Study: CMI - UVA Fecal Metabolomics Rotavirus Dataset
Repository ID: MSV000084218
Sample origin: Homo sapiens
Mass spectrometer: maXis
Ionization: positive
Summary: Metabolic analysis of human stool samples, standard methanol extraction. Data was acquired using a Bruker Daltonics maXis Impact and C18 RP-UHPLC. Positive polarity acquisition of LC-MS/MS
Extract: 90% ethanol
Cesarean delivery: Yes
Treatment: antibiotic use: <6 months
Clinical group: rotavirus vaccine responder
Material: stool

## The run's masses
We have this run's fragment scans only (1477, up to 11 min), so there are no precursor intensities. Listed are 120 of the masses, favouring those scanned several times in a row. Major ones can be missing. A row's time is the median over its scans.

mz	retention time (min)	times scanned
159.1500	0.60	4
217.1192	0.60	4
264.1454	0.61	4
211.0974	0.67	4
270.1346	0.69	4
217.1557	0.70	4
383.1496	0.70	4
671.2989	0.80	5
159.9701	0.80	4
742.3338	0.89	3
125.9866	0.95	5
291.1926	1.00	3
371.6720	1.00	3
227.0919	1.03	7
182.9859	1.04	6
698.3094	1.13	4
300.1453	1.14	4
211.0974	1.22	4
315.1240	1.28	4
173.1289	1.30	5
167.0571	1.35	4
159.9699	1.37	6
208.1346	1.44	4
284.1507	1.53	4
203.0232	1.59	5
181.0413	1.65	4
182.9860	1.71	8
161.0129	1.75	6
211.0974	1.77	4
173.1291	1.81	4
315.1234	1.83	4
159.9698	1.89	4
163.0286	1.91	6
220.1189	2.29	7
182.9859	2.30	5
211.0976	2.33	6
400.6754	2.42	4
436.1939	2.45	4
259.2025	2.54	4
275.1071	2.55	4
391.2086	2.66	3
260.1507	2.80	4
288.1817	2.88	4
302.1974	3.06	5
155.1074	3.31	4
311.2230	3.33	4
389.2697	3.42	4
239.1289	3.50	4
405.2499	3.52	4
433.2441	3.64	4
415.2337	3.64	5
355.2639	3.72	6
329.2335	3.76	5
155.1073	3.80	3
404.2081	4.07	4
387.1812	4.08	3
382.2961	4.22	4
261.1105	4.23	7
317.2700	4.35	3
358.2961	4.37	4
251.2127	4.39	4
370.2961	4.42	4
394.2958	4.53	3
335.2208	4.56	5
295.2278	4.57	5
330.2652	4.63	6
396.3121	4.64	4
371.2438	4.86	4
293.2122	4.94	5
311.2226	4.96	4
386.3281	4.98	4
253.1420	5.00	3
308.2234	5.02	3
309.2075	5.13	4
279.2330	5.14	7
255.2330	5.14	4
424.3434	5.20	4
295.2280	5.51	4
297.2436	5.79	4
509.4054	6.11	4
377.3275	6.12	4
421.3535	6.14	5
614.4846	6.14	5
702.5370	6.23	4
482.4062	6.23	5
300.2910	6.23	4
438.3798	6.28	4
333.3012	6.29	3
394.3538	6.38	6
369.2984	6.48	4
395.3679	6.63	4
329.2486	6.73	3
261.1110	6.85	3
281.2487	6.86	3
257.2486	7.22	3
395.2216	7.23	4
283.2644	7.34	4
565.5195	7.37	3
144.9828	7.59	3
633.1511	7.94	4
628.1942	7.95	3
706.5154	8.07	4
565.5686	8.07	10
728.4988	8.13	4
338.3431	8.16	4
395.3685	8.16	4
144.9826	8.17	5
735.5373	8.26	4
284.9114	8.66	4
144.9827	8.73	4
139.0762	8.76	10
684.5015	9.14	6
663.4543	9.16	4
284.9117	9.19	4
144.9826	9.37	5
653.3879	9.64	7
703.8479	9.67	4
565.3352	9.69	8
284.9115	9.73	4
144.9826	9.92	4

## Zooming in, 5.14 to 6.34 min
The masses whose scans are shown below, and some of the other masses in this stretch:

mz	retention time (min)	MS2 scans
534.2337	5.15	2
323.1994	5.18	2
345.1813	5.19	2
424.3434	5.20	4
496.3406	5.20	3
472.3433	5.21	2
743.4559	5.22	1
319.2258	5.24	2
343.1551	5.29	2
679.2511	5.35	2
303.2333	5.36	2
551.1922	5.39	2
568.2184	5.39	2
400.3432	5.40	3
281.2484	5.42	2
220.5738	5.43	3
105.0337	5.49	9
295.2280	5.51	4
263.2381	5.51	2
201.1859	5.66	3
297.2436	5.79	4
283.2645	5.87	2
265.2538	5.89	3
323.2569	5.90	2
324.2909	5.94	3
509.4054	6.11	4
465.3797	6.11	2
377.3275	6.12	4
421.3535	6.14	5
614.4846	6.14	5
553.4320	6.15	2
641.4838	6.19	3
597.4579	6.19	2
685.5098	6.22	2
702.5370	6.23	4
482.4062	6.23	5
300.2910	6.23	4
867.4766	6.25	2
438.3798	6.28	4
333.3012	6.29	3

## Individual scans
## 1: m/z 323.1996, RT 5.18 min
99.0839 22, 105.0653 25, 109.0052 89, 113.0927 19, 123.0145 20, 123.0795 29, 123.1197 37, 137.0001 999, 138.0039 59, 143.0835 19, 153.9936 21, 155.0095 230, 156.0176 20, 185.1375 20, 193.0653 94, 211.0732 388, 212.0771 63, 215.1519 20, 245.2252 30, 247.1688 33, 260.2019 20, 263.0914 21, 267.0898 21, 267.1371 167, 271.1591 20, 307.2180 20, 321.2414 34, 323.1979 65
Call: Losses from the precursor: C4H8 to 267.1371. Candidate ion formulas, none certain: C15H32O5P+ 0.50. Top candidate: [M+H]+ of C15H31O5P. If C15H32O5P+: peaks explained: 211.0732 C7H16O5P+, 137.0001 C3H6O4P+.

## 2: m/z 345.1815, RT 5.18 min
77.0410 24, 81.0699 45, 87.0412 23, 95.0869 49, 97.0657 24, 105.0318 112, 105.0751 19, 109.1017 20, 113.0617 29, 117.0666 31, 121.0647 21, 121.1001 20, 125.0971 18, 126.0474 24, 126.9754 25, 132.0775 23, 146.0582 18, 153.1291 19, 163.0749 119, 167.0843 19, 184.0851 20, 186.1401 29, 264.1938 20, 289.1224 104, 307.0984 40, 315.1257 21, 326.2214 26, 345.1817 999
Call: Tentative composition C19H25N2O4+. This scan alone may not settle the call.

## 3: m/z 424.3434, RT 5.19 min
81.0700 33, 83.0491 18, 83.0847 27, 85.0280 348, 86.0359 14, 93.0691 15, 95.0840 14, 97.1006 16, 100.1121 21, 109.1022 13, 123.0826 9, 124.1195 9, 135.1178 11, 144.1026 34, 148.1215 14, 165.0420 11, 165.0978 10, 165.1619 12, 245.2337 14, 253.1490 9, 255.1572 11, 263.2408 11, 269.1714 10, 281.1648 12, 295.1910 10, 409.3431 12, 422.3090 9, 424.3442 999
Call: Fragment formulas: 144.1026 C7H14NO2+, 85.0280 C4H5O2+. Ion formula C25H46NO4+; adduct and structure open. Class: Fatty Acyls.

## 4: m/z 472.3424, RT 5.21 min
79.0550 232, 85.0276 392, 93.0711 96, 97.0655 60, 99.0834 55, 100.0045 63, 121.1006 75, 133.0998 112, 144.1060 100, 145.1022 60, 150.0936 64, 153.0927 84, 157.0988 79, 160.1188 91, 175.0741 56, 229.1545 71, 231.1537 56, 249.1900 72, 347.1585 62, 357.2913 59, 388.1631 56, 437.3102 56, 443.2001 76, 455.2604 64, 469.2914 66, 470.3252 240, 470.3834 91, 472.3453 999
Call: Fragments with one fitting formula: 97.0655 C6H9O+.

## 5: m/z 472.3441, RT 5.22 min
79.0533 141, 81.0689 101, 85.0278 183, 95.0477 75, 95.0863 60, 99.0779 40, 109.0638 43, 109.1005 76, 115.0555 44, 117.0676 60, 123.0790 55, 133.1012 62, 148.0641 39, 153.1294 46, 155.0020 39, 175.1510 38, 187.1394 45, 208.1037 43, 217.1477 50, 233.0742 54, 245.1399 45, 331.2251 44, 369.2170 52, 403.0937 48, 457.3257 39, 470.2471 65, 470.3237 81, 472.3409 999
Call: Assigned ions: 133.1012 C10H13+, 109.1005 C8H13+, 85.0278 C4H5O2+. Tentative composition C29H46NO4+.

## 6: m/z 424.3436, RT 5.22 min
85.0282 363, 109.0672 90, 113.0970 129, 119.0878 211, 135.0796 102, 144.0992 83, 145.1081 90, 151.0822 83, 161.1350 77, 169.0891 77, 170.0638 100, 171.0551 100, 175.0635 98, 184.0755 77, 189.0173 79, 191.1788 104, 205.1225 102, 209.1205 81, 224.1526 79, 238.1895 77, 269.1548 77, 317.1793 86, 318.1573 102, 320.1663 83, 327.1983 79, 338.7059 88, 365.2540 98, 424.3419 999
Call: Assigned product ions: 205.1225 C13H17O2+, 113.0970 C7H13O+, 85.0282 C4H5O2+. Tentative composition C25H46NO4+.

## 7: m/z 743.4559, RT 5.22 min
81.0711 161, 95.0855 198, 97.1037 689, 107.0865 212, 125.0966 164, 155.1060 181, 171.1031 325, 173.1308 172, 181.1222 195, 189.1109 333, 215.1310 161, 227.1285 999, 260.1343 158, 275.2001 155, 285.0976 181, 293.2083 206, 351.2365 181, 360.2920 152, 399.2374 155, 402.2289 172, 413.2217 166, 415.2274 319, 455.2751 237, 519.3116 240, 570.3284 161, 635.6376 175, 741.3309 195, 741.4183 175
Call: Fragments with one fitting formula: 125.0966 C8H13O+, 95.0855 C7H11+.

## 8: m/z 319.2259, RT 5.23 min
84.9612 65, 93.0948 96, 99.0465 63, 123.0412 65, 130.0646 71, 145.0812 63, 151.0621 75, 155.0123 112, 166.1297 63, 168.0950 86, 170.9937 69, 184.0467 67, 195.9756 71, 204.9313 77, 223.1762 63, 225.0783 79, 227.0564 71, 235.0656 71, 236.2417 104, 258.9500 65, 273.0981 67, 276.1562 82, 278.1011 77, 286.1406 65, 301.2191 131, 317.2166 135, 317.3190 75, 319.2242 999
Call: Tentative composition C18H32NaO3+. Another ion of the same compound would help confirm this.

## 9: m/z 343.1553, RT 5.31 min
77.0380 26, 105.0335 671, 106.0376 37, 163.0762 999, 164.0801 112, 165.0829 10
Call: Assigned product ions: 163.0762 C10H11O2+, 105.0335 C7H5O+. Likely Di(propylene glycol) dibenzoate, CC(COCC(C)OC(=O)c1ccccc1)OC(=O)c1ccccc1 or a close isomer (C20H22O5, [M+H]+). Class: Benzene and substituted derivatives.
Chance of each structure for C20H22O5 [M+H]+:
  Di(propylene glycol) dibenzoate, CC(COCC(C)OC(=O)c1ccccc1)OC(=O)c1ccccc1, p=31%
  2-(2-benzoyloxypropoxy)propyl benzoate, CC(COC(=O)c1ccccc1)OCC(C)OC(=O)c1ccccc1, p=11%
  3-(3-benzoyloxypropoxy)propyl benzoate, O=C(OCCCOCCCOC(=O)c1ccccc1)c1ccccc1, p=10%
  2-(1-benzoyloxypropan-2-yloxy)propyl benzoate, CC(COC(=O)c1ccccc1)OC(C)COC(=O)c1ccccc1, p=9%
  other, p=39%

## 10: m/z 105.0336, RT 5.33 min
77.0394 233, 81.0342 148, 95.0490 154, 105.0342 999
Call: Losses from the precursor: CO to 77.0394. Ion formula C7H5O+; adduct and structure open. This scan alone may not settle the call.

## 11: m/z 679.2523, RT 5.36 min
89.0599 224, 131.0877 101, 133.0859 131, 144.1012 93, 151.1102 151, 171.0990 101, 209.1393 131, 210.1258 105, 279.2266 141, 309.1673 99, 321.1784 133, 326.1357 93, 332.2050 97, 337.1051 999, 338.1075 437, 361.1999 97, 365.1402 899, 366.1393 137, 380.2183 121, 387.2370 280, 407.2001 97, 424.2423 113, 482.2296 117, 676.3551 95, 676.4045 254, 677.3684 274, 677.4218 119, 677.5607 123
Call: Fragments with one fitting formula: 133.0859 C6H13O3+, 89.0599 C4H9O2+. Possible markers: 89.0599 (polyethylene glycol unit).

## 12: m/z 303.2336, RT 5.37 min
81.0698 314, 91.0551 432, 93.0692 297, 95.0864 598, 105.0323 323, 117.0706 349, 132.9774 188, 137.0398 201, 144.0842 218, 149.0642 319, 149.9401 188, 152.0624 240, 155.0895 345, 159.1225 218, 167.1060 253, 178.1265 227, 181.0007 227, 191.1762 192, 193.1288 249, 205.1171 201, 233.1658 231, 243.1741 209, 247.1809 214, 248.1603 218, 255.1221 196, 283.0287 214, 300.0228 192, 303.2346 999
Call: Fragments with one fitting formula: 117.0706 C9H9+, 81.0698 C6H9+.

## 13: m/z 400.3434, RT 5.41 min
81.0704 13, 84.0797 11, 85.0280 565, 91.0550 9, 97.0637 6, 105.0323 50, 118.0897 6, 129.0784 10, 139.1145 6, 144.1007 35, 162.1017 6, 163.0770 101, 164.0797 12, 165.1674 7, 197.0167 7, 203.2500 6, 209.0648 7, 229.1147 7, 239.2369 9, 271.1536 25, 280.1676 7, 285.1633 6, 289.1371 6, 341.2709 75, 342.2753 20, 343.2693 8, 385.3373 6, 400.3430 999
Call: Ion formula C23H46NO4+; adduct and structure open. Class: Fatty Acyls. This scan alone may not settle the call.

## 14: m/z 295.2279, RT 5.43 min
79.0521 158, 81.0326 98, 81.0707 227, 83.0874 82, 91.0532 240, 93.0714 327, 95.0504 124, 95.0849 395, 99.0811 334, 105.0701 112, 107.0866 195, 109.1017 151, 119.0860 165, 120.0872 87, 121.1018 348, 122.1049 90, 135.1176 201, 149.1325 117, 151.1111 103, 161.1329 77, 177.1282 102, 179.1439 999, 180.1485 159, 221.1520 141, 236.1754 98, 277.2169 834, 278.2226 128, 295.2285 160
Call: Losses from the precursor: H2O to 277.2169. Assigned product ions: 277.2169 C18H29O2+, 179.1439 C12H19O+, 95.0849 C7H11+. A weak lead: FA 18:3;O, C18H30O3, [M+H]+.

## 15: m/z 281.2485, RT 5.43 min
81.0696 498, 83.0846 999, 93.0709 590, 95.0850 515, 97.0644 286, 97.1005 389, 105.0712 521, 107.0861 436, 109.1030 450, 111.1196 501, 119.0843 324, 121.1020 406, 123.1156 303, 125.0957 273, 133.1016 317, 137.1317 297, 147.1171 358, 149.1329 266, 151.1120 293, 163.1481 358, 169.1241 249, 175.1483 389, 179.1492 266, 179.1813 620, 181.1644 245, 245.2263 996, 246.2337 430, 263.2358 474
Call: Losses from the precursor: 2 H2O to 245.2263. Ion formula C18H33O2+; adduct and structure open. This scan alone may not settle the call.

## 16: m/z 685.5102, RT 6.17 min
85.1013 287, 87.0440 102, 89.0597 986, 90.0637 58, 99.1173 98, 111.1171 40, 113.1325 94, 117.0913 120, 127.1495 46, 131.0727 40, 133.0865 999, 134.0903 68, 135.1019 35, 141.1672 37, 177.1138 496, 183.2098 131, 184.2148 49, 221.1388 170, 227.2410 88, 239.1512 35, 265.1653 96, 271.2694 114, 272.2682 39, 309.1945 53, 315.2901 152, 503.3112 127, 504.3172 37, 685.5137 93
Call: Assigned product ions: 133.0865 C6H13O3+, 89.0597 C4H9O2+. [M+H]+ of C35H72O12; a weak lead is CCCCCCCCCCCCCOCCOCCOCCOCCOCCOCCOCCOCCOCCOCCOCCO or something close to it. Class: Organooxygen compounds.
Chance of each structure for C35H72O12 [M+H]+:
  CCCCCCCCCCCCCOCCOCCOCCOCCOCCOCCOCCOCCOCCOCCOCCO, p=37%
  CC(C)CCCCCCCCCCOCCOCCOCCOCCOCCOCCOCCOCCOCCOCCOCCO, p=4%
  other, p=59%

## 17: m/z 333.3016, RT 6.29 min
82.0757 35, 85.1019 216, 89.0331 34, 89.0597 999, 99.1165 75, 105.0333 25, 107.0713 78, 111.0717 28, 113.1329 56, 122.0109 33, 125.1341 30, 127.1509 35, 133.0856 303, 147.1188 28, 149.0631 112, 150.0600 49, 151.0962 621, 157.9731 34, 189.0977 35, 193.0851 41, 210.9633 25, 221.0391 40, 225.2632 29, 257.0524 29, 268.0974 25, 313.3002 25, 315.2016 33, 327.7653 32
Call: Assigned ions: 151.0962 C6H15O4+, 107.0713 C4H11O3+, 85.1019 C6H13+. [M+H]+ of C19H40O4; a weak lead is 2-[2-(2-tridecoxyethoxy)ethoxy]ethanol, CCCCCCCCCCCCCOCCOCCOCCO or something close to it. Class: Organooxygen compounds.
Chance of each structure for C19H40O4 [M+H]+:
  2-[2-(2-tridecoxyethoxy)ethoxy]ethanol, CCCCCCCCCCCCCOCCOCCOCCO, p=41%
  other, p=59%

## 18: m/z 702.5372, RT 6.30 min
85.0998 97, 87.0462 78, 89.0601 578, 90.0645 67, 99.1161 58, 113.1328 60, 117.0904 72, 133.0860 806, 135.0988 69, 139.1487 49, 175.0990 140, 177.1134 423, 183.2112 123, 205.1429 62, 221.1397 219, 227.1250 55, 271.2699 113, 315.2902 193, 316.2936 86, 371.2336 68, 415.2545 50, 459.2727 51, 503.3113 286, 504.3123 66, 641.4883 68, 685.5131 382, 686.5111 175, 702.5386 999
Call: Comes out with scan 16, and the two masses fit one molecule, C35H72O12, as [M+H]+ there and [M+NH4]+ here. Assigned product ions: 685.5131 C35H73O12+, 177.1134 C8H17O4+, 133.0860 C6H13O3+, 89.0601 C4H9O2+. [M+NH4]+ of C35H72O12; a weak lead is CCCCCCCCCCCCCOCCOCCOCCOCCOCCOCCOCCOCCOCCOCCOCCO or something close to it. Class: Organooxygen compounds.
Chance of each structure for C35H72O12 [M+NH4]+:
  CCCCCCCCCCCCCOCCOCCOCCOCCOCCOCCOCCOCCOCCOCCOCCO, p=41%
  CC(C)CCCCCCCCCCOCCOCCOCCOCCOCCOCCOCCOCCOCCOCCOCCO, p=7%
  other, p=52%

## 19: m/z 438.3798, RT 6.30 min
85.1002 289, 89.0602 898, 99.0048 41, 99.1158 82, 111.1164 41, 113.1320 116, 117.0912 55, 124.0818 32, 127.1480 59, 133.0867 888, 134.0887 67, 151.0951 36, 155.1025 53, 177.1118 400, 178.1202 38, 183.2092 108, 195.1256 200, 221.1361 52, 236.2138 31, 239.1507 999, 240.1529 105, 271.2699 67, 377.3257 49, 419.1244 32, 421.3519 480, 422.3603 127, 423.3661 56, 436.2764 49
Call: Losses from the precursor: NH3 to 421.3519. Assigned product ions: 421.3519 C23H49O6+, 127.1480 C9H19+, 117.0912 C6H13O2+, 113.1320 C8H17+. C23H52NO6+; most likely C23H48O6 as [M+NH4]+. No structure assigned.

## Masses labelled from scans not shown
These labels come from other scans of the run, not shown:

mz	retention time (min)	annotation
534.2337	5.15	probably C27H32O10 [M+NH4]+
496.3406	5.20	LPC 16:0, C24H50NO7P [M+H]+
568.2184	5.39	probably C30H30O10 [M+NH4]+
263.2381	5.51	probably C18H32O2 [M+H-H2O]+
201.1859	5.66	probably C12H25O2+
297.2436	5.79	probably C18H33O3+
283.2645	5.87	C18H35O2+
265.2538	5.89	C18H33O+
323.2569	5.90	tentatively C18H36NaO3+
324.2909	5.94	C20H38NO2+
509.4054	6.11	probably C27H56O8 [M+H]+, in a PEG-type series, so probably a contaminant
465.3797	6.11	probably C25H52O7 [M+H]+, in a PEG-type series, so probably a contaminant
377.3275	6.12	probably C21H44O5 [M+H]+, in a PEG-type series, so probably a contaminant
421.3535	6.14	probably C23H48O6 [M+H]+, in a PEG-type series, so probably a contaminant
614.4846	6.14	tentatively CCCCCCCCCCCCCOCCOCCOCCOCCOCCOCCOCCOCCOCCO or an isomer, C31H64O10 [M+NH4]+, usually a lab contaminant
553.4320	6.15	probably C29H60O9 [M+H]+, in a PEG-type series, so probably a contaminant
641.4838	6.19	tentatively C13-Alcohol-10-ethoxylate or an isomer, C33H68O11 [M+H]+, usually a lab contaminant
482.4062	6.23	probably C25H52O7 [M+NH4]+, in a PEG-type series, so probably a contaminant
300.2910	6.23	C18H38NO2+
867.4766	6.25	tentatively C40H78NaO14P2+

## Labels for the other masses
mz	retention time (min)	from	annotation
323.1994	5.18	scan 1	unknown
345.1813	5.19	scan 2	tentatively C19H25N2O4+
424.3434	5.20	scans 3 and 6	C25H46NO4+
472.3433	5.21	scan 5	tentatively C29H46NO4+
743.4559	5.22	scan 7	unknown
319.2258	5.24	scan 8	tentatively C18H32NaO3+
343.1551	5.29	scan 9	likely Di(propylene glycol) dibenzoate or an isomer, C20H22O5 [M+H]+, usually a lab contaminant
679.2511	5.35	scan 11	unknown
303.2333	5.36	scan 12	unknown
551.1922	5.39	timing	probably [M+H]+ of the molecule that gives 568.2184 (C30H30O10)
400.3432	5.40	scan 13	probably C23H46NO4+
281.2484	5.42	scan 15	probably C18H33O2+
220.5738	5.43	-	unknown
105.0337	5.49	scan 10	probably C7H5O+
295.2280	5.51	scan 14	tentatively FA 18:3;O, C18H30O3 [M+H]+
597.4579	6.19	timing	probably [M+H]+ of the molecule that gives 614.4846 (tentatively CCCCCCCCCCCCCOCCOCCOCCOCCOCCOCCOCCOCCOCCO or an isomer), usually a lab contaminant
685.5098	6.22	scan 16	tentatively CCCCCCCCCCCCCOCCOCCOCCOCCOCCOCCOCCOCCOCCOCCOCCO or an isomer, C35H72O12 [M+H]+, usually a lab contaminant
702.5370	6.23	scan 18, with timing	probably [M+NH4]+ of the molecule that gives 685.5098 (C35H72O12), usually a lab contaminant
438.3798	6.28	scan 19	probably C23H48O6 [M+NH4]+, in a PEG-type series, so probably a contaminant
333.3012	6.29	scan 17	tentatively 2-[2-(2-tridecoxyethoxy)ethoxy]ethanol or an isomer, C19H40O4 [M+H]+, usually a lab contaminant

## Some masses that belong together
- At 5.39 min, 2 masses probably come from one molecule, C30H30O10: 568.2184 [M+NH4]+ and 551.1922 [M+H]+.
- At 6.14 min, 2 masses probably come from one molecule, tentatively CCCCCCCCCCCCCOCCOCCOCCOCCOCCOCCOCCOCCOCCO or an isomer (C31H64O10), usually a lab contaminant: 614.4846 [M+NH4]+ and 597.4579 [M+H]+.
- At 6.22 min, 2 masses probably come from one molecule, tentatively CCCCCCCCCCCCCOCCOCCOCCOCCOCCOCCOCCOCCOCCOCCOCCO or an isomer (C35H72O12), usually a lab contaminant: 685.5098 [M+H]+ and 702.5370 [M+NH4]+.